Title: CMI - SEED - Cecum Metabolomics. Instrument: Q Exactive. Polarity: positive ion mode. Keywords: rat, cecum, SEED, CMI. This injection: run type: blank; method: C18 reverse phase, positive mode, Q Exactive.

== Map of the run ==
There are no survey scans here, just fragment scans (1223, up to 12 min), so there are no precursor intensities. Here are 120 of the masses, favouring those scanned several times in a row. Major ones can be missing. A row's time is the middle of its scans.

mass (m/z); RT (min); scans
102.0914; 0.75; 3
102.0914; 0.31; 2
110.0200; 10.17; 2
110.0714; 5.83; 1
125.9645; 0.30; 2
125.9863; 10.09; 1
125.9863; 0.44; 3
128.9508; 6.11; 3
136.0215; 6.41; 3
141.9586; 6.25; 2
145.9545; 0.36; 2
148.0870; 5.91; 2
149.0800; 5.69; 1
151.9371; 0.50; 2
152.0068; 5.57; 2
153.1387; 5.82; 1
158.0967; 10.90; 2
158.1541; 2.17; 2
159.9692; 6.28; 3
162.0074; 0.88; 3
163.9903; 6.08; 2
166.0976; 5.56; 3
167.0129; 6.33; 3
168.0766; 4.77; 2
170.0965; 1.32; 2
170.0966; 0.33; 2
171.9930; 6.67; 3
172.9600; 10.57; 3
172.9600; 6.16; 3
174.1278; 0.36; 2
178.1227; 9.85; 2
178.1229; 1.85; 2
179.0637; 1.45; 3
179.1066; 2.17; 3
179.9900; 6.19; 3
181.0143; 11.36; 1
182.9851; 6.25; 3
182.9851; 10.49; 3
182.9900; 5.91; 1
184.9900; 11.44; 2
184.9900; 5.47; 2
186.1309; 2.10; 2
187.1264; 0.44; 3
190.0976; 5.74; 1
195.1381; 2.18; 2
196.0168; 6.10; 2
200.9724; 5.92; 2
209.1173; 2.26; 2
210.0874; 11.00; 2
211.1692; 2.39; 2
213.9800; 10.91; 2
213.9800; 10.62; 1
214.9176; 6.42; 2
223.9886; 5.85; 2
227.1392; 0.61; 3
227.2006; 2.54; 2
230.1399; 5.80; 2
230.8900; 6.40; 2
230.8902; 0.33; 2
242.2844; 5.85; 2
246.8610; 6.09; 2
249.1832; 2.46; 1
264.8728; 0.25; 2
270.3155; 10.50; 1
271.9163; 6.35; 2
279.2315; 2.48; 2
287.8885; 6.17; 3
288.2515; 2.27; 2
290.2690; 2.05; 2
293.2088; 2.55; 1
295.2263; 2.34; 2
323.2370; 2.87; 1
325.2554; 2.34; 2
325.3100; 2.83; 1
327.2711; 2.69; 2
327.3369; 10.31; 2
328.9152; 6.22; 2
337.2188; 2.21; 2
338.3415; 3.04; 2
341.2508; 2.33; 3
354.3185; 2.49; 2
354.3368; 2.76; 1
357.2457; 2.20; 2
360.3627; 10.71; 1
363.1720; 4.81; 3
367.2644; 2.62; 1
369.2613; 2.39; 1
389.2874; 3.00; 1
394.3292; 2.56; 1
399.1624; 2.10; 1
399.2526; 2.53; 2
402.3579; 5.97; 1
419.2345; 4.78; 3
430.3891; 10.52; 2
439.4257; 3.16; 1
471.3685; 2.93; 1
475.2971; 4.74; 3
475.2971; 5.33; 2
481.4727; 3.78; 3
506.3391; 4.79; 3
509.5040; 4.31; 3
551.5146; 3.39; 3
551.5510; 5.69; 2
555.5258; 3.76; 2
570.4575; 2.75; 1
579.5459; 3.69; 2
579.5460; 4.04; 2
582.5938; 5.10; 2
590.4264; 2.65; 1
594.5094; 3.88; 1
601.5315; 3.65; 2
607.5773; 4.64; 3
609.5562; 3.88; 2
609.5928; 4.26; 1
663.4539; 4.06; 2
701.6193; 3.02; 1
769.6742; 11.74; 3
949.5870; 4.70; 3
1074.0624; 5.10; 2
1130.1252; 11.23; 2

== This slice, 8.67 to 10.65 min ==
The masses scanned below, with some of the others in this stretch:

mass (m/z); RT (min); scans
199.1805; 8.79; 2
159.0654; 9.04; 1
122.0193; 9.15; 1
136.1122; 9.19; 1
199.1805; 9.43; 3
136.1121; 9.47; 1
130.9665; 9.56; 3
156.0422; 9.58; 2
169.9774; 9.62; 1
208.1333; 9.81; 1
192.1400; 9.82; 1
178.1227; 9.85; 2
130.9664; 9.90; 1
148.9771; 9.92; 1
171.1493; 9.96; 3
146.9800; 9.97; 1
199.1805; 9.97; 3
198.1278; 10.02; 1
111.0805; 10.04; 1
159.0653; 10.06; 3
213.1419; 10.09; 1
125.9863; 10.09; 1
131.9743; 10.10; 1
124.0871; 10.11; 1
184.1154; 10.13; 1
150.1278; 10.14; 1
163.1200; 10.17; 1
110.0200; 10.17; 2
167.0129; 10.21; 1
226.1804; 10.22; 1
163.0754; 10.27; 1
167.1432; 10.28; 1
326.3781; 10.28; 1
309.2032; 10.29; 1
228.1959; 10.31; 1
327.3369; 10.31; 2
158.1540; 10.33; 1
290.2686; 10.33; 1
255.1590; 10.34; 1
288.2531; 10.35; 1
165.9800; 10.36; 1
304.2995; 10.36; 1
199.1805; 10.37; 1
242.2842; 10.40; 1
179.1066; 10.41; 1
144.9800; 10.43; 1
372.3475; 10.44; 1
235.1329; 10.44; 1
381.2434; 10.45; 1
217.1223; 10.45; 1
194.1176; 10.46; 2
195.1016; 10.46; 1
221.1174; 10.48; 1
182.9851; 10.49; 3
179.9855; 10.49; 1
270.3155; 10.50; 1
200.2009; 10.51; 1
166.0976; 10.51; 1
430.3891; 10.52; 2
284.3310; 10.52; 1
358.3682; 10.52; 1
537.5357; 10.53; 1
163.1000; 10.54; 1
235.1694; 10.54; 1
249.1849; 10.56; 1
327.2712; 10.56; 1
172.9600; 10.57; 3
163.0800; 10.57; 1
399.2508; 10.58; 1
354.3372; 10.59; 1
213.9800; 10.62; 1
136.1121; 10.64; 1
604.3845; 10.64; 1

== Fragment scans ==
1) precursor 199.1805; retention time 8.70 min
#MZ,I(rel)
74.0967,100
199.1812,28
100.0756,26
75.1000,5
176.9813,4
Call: Likely formula C11H22N2O ([M+H]+, ion C11H23N2O+).
Fragment ions:
  74.0967 = C4H12N+
  100.0756 = C5H10NO+
  199.1812 = C11H23N2O+ precursor
Possible structures for C11H22N2O [M+H]+ (probability):
  3-cyclohexyl-1,1-diethylurea, CCN(CC)C(=O)NC1CCCCC1: 11%
  something else: 89%

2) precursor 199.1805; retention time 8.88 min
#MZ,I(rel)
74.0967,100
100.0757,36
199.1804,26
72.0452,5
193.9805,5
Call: Likely formula C11H22N2O ([M+H]+, ion C11H23N2O+). Likely class: Organic carbonic acids and derivatives.
Fragment ions:
  72.0452 = C3H6NO+
  74.0967 = C4H12N+
  100.0757 = C5H10NO+
  199.1804 = C11H23N2O+ precursor
Possible structures for C11H22N2O [M+H]+ (probability):
  3-cyclohexyl-1,1-diethylurea, CCN(CC)C(=O)NC1CCCCC1: 20%
  something else: 80%

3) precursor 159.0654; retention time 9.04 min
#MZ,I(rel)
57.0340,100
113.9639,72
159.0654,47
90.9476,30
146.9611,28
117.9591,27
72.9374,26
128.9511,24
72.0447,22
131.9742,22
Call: Best ion formula, uncertain: C7H11O4+. This spectrum alone may not be enough to confirm it.

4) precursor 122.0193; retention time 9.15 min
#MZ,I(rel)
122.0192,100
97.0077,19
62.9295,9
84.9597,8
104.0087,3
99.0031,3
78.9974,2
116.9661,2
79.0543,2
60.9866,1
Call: Neutral losses: H2O to 104.0087.

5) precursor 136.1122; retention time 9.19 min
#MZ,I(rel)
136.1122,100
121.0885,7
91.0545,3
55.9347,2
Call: The ion is C9H14N+.
Fragment ions:
  91.0545 = C7H7+
  121.0885 = C8H11N+•
  136.1122 = C9H14N+ precursor

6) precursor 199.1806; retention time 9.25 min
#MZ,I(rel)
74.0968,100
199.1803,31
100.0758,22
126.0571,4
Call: Likely formula C11H22N2O ([M+H]+, ion C11H23N2O+). Likely class: Organic carbonic acids and derivatives.
Fragment ions:
  74.0968 = C4H12N+
  100.0758 = C5H10NO+
  199.1803 = C11H23N2O+ precursor
Possible structures for C11H22N2O [M+H]+ (probability):
  3-cyclohexyl-1,1-diethylurea, CCN(CC)C(=O)NC1CCCCC1: 43%
  something else: 57%

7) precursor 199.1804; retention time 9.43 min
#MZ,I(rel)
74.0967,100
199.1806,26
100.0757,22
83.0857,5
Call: Likely formula C11H22N2O ([M+H]+, ion C11H23N2O+).
Fragment ions:
  74.0967 = C4H12N+
  83.0857 = C6H11+
  100.0757 = C5H10NO+
  199.1806 = C11H23N2O+ precursor
Possible structures for C11H22N2O [M+H]+ (probability):
  3-cyclohexyl-1,1-diethylurea, CCN(CC)C(=O)NC1CCCCC1: 20%
  something else: 80%

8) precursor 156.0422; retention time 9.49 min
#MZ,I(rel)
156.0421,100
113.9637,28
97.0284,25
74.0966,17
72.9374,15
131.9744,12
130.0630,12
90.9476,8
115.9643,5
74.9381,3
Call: By mass alone: 97.0284 C5H5O2+.

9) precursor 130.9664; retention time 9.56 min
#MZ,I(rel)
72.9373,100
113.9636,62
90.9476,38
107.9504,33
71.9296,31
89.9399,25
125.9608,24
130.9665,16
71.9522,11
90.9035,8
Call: Likely inorganic or metal-containing ion.

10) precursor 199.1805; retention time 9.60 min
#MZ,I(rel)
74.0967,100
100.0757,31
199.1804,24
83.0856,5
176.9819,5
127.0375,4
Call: Likely formula C11H22N2O ([M+H]+, ion C11H23N2O+). Likely class: Organic carbonic acids and derivatives.
Fragment ions:
  74.0967 = C4H12N+
  83.0856 = C6H11+
  100.0757 = C5H10NO+
  199.1804 = C11H23N2O+ precursor
Possible structures for C11H22N2O [M+H]+ (probability):
  3-cyclohexyl-1,1-diethylurea, CCN(CC)C(=O)NC1CCCCC1: 20%
  something else: 80%

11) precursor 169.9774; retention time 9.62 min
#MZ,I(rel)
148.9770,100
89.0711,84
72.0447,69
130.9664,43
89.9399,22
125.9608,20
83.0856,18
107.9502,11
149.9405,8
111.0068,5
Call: Likely inorganic or metal-containing ion.

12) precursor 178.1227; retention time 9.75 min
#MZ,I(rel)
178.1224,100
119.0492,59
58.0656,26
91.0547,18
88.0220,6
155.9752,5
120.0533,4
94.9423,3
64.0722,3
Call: The ion is C11H16NO+.
Fragment ions:
  58.0656 = C3H8N+
  91.0547 = C7H7+
  119.0492 = C8H7O+
  178.1224 = C11H16NO+ precursor
Possible structures for C11H16NO [M]+ (probability):
  (3-formylphenyl)methyl-trimethylazanium, C[N+](C)(C)Cc1cccc(C=O)c1: 18%
  (2-formylphenyl)methyl-trimethylazanium, C[N+](C)(C)Cc1ccccc1C=O: 18%
  trimethyl(phenacyl)azanium, C[N+](C)(C)CC(=O)c1ccccc1: 16%
  (4-formylphenyl)methyl-trimethylazanium, C[N+](C)(C)Cc1ccc(C=O)cc1: 4%
  something else: 44%

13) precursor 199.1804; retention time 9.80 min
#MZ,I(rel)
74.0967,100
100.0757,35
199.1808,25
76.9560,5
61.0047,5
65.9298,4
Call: Likely formula C11H22N2O ([M+H]+, ion C11H23N2O+). Likely class: Organic carbonic acids and derivatives.
Fragment ions:
  74.0967 = C4H12N+
  100.0757 = C5H10NO+
  199.1808 = C11H23N2O+ precursor
Possible structures for C11H22N2O [M+H]+ (probability):
  3-cyclohexyl-1,1-diethylurea, CCN(CC)C(=O)NC1CCCCC1: 20%
  something else: 80%

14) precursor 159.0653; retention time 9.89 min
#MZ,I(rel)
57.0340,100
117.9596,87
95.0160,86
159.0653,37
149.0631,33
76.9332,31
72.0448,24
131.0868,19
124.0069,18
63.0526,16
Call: Likely inorganic or metal-containing ion. This scan alone may not settle the call.

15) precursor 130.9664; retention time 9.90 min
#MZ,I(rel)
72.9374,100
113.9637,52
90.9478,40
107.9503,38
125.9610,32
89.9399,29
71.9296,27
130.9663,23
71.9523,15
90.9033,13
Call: Likely inorganic or metal-containing ion.

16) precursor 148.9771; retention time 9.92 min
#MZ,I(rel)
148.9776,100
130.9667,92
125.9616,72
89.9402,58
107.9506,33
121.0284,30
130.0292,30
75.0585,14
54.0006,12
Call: Likely inorganic or metal-containing ion.

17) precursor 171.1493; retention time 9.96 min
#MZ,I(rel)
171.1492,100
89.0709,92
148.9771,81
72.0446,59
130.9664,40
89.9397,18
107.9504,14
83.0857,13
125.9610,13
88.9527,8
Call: [M+H]+ of C9H18N2O; a weak lead is 3-Cyclohexyl-1,1-dimethylurea, CN(C)C(=O)NC1CCCCC1 or something close to it.

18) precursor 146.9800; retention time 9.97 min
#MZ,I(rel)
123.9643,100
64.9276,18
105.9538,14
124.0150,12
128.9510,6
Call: Likely inorganic or metal-containing ion. This scan alone may not settle the call.

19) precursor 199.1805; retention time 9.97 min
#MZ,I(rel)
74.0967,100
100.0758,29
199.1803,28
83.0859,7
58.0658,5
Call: Likely formula C11H22N2O ([M+H]+, ion C11H23N2O+).
Fragment ions:
  58.0658 = C3H8N+
  74.0967 = C4H12N+
  83.0859 = C6H11+
  100.0758 = C5H10NO+
  199.1803 = C11H23N2O+ precursor
Possible structures for C11H22N2O [M+H]+ (probability):
  3-cyclohexyl-1,1-diethylurea, CCN(CC)C(=O)NC1CCCCC1: 20%
  something else: 80%

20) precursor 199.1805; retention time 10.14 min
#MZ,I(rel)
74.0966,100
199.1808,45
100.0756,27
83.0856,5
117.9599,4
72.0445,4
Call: Likely formula C11H22N2O ([M+H]+, ion C11H23N2O+). Likely class: Organic carbonic acids and derivatives.
Fragment ions:
  72.0445 = C3H6NO+
  74.0966 = C4H12N+
  83.0856 = C6H11+
  100.0756 = C5H10NO+
  199.1808 = C11H23N2O+ precursor
Possible structures for C11H22N2O [M+H]+ (probability):
  3-cyclohexyl-1,1-diethylurea, CCN(CC)C(=O)NC1CCCCC1: 20%
  something else: 80%

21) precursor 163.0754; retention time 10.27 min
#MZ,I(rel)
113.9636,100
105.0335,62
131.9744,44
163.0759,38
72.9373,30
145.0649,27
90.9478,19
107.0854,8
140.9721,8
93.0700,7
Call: The ion is C10H11O2+.

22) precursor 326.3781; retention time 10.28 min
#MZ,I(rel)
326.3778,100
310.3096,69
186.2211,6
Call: The ion is C22H48N+.

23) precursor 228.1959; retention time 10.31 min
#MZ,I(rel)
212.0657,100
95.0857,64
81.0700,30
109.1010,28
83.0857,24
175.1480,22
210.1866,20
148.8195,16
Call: The ion is C13H26NO2+.
Fragment ions:
  81.0700 = C6H9+
  83.0857 = C6H11+
  95.0857 = C7H11+
  109.1010 = C8H13+
  175.1480 = C13H19+

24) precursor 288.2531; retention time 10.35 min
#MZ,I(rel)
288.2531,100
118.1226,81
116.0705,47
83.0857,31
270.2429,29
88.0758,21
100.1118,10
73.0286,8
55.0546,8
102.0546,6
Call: Likely formula C16H33NO3 ([M+H]+, ion C16H34NO3+).
Fragment ions:
  55.0546 = C4H7+
  73.0286 = C3H5O2+
  83.0857 = C6H11+
  88.0758 = C4H10NO+
  100.1118 = C6H14N+
  102.0546 = C4H8NO2+
  116.0705 = C5H10NO2+
  118.1226 = C6H16NO+
  270.2429 = C16H32NO2+
  288.2531 = C16H34NO3+ precursor

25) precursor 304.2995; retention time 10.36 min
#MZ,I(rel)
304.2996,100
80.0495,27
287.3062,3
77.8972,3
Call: The ion is C21H38N+. Likely class: Pyridines and derivatives.
Fragment ions:
  80.0495 = C5H6N+
  304.2996 = C21H38N+ precursor

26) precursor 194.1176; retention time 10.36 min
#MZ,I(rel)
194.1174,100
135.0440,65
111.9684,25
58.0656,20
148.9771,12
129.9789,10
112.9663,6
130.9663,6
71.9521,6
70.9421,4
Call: Likely formula C11H16NO2 ([M]+, ion C11H16NO2+).
Fragment ions:
  58.0656 = C3H8N+
  135.0440 = C8H7O2+
  194.1174 = C11H16NO2+ precursor
Possible structures for C11H16NO2 [M]+ (probability):
  (4-carboxyphenyl)methyl-trimethylazanium, C[N+](C)(C)Cc1ccc(C(=O)O)cc1: 33%
  something else: 67%

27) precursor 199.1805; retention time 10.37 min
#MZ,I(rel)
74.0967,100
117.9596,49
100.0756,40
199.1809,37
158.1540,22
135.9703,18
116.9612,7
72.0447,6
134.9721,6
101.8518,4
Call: Likely formula C11H22N2O ([M+H]+, ion C11H23N2O+).
Fragment ions:
  72.0447 = C3H6NO+
  74.0967 = C4H12N+
  100.0756 = C5H10NO+
  158.1540 = C9H20NO+
  199.1809 = C11H23N2O+ precursor
Possible structures for C11H22N2O [M+H]+ (probability):
  3-cyclohexyl-1,1-diethylurea, CCN(CC)C(=O)NC1CCCCC1: 20%
  something else: 80%

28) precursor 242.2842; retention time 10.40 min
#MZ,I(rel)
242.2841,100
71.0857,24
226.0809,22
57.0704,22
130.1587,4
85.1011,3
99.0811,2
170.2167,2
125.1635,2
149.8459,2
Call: The ion is C16H36N+.
Fragment ions:
  57.0704 = C4H9+
  71.0857 = C5H11+
  85.1011 = C6H13+
  130.1587 = C8H20N+
  242.2841 = C16H36N+ precursor

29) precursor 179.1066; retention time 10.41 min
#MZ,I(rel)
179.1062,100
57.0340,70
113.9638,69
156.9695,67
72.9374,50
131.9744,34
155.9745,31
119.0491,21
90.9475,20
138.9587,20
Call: Likely formula C11H14O2 ([M+H]+, ion C11H15O2+).

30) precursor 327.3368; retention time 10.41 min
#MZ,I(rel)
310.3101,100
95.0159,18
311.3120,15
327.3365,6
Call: Likely formula C20H42N2O ([M+H]+, ion C20H43N2O+). This scan alone may not settle the call.
Fragment ions:
  310.3101 = C20H40NO+
  327.3365 = C20H43N2O+ precursor

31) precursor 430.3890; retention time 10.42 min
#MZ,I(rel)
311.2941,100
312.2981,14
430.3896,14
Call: Best ion formula, uncertain: C25H52NO4+.
Fragment ions:
  311.2941 = C20H39O2+
  430.3896 = C25H52NO4+ precursor

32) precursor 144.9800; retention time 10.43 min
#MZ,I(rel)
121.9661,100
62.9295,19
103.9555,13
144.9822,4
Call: Likely inorganic or metal-containing ion. This scan alone may not settle the call.

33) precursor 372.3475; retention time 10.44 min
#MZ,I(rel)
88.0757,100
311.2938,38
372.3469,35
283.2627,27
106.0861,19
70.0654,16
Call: Likely formula C22H45NO3 ([M+H]+, ion C22H46NO3+).
Fragment ions:
  70.0654 = C4H8N+
  88.0757 = C4H10NO+
  106.0861 = C4H12NO2+
  283.2627 = C18H35O2+
  311.2938 = C20H39O2+
  372.3469 = C22H46NO3+ precursor
Possible structures for C22H45NO3 [M+H]+ (probability):
  N,N-bis(2-hydroxyethyl)octadecanamide, CCCCCCCCCCCCCCCCCC(=O)N(CCO)CCO: 28%
  2-(2-hydroxyethylamino)ethyl octadecanoate, CCCCCCCCCCCCCCCCCC(=O)OCCNCCO: 24%
  something else: 48%

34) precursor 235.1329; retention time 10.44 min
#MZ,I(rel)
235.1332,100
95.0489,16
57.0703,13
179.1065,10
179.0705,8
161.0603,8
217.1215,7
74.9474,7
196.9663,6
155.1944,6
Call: The ion is C14H19O3+.
Fragment ions:
  57.0703 = C4H9+
  95.0489 = C6H7O+
  161.0603 = C10H9O2+
  179.0705 = C10H11O3+
  179.1065 = C11H15O2+
  217.1215 = C14H17O2+
  235.1332 = C14H19O3+ precursor

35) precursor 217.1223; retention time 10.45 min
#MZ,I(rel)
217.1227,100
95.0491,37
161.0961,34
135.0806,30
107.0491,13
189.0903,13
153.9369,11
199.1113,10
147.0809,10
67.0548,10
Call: The ion is C14H17O2+.
Fragment ions:
  67.0548 = C5H7+
  95.0491 = C6H7O+
  107.0491 = C7H7O+
  135.0806 = C9H11O+
  147.0809 = C10H11O+
  161.0961 = C11H13O+
  189.0903 = C12H13O2+
  199.1113 = C14H15O+
  217.1227 = C14H17O2+ precursor

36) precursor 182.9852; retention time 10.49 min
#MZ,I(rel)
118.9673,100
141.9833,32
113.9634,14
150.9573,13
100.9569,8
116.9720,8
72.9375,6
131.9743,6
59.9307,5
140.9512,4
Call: Likely inorganic or metal-containing ion.

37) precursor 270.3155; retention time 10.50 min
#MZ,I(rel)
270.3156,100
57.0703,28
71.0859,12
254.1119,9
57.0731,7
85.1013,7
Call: The ion is C18H40N+. Likely class: Organonitrogen compounds.
Fragment ions:
  57.0703 = C4H9+
  71.0859 = C5H11+
  85.1013 = C6H13+
  270.3156 = C18H40N+ precursor

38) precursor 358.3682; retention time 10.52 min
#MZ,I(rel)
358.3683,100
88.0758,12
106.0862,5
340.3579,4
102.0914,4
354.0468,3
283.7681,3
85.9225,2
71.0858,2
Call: The ion is C22H48NO2+.
Fragment ions:
  71.0858 = C5H11+
  340.3579 = C22H46NO+
  358.3683 = C22H48NO2+ precursor

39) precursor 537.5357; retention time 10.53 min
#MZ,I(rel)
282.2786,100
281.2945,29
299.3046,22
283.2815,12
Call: [M+H]+ of C34H68N2O2; a weak lead is N-[2-(hexadecanoylamino)ethyl]hexadecanamide, CCCCCCCCCCCCCCCC(=O)NCCNC(=O)CCCCCCCCCCCCCCC or something close to it.
Fragment ions:
  281.2945 = C18H37N2+
  282.2786 = C18H36NO+
  299.3046 = C18H39N2O+
Possible structures for C34H68N2O2 [M+H]+ (probability):
  N-[2-(hexadecanoylamino)ethyl]hexadecanamide, CCCCCCCCCCCCCCCC(=O)NCCNC(=O)CCCCCCCCCCCCCCC: 40%
  something else: 60%

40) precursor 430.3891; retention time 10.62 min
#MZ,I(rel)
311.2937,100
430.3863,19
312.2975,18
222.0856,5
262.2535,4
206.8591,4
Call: Best ion formula, uncertain: C25H52NO4+.
Fragment ions:
  311.2937 = C20H39O2+
  430.3863 = C25H52NO4+ precursor

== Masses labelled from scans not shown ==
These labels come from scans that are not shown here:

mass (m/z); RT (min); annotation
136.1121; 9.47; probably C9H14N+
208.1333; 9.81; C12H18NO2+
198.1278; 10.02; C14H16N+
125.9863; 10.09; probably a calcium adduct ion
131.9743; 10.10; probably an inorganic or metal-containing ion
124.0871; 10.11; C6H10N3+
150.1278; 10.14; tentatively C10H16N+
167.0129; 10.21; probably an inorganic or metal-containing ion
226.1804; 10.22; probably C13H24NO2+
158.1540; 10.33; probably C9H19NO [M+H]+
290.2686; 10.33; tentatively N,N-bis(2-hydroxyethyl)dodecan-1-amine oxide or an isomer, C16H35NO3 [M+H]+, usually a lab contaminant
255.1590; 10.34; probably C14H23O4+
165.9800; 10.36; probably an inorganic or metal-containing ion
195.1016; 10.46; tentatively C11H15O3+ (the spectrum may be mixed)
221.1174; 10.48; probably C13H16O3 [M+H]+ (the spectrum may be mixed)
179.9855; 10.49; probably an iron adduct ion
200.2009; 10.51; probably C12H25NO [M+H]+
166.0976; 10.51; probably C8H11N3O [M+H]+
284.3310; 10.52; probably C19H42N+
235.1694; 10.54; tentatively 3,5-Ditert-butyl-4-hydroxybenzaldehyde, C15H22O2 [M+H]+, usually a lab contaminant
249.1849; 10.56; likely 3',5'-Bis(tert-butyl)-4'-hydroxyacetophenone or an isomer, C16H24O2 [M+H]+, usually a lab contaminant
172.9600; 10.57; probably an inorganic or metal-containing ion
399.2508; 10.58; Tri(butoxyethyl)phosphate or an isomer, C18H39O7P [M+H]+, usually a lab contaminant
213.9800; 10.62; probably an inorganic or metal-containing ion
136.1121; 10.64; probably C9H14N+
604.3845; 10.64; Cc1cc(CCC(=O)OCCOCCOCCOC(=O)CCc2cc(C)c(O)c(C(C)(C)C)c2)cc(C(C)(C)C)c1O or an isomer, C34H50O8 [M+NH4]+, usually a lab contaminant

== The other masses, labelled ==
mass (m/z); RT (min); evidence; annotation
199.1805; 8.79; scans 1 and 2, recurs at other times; probably C11H22N2O [M+H]+ (perhaps background, or a peak's tail)
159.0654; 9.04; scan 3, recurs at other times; tentatively C7H11O4+ (perhaps background, or a peak's tail)
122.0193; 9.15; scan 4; unknown
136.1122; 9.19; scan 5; C9H14N+
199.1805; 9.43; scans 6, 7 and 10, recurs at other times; probably C11H22N2O [M+H]+ (perhaps background, or a peak's tail)
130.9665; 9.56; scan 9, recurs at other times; probably an inorganic or metal-containing ion (perhaps background, or a peak's tail)
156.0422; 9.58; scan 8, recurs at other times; unknown (perhaps background, or a peak's tail)
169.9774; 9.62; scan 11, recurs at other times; probably an inorganic or metal-containing ion (perhaps background, or a peak's tail)
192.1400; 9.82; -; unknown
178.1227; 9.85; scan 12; C11H16NO+
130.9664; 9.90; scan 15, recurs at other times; probably an inorganic or metal-containing ion (perhaps background, or a peak's tail)
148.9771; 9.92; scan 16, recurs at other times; probably an inorganic or metal-containing ion (perhaps background, or a peak's tail)
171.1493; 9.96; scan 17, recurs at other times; tentatively 3-Cyclohexyl-1,1-dimethylurea or an isomer, C9H18N2O [M+H]+ (perhaps background, or a peak's tail)
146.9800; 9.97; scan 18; probably an inorganic or metal-containing ion
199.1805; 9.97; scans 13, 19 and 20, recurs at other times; probably C11H22N2O [M+H]+ (perhaps background, or a peak's tail)
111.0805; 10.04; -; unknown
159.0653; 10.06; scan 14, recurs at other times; probably an inorganic or metal-containing ion (perhaps background, or a peak's tail)
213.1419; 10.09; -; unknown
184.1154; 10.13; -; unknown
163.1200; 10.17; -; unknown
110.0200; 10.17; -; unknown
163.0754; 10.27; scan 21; probably C10H11O2+
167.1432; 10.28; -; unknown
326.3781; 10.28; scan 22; probably C22H48N+
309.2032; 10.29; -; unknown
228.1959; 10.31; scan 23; C13H26NO2+
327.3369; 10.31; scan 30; probably C20H42N2O [M+H]+
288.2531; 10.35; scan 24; probably C16H33NO3 [M+H]+
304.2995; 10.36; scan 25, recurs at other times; C21H38N+ (perhaps background, or a peak's tail)
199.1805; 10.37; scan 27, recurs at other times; probably C11H22N2O [M+H]+ (perhaps background, or a peak's tail)
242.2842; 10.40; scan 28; C16H36N+
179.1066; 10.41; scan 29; probably C11H14O2 [M+H]+
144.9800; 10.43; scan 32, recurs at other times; probably an inorganic or metal-containing ion (perhaps background, or a peak's tail)
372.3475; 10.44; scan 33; probably C22H45NO3 [M+H]+
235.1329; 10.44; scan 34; C14H19O3+
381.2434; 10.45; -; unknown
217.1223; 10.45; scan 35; C14H17O2+
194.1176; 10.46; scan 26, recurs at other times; probably C11H16NO2 [M]+ (perhaps background, or a peak's tail)
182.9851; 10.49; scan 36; probably an inorganic or metal-containing ion
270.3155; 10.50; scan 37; C18H40N+
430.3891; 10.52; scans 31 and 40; tentatively C25H52NO4+
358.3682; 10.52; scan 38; C22H48NO2+
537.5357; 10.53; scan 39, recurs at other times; tentatively N-[2-(hexadecanoylamino)ethyl]hexadecanamide or an isomer, C34H68N2O2 [M+H]+, usually a lab contaminant (perhaps background, or a peak's tail)
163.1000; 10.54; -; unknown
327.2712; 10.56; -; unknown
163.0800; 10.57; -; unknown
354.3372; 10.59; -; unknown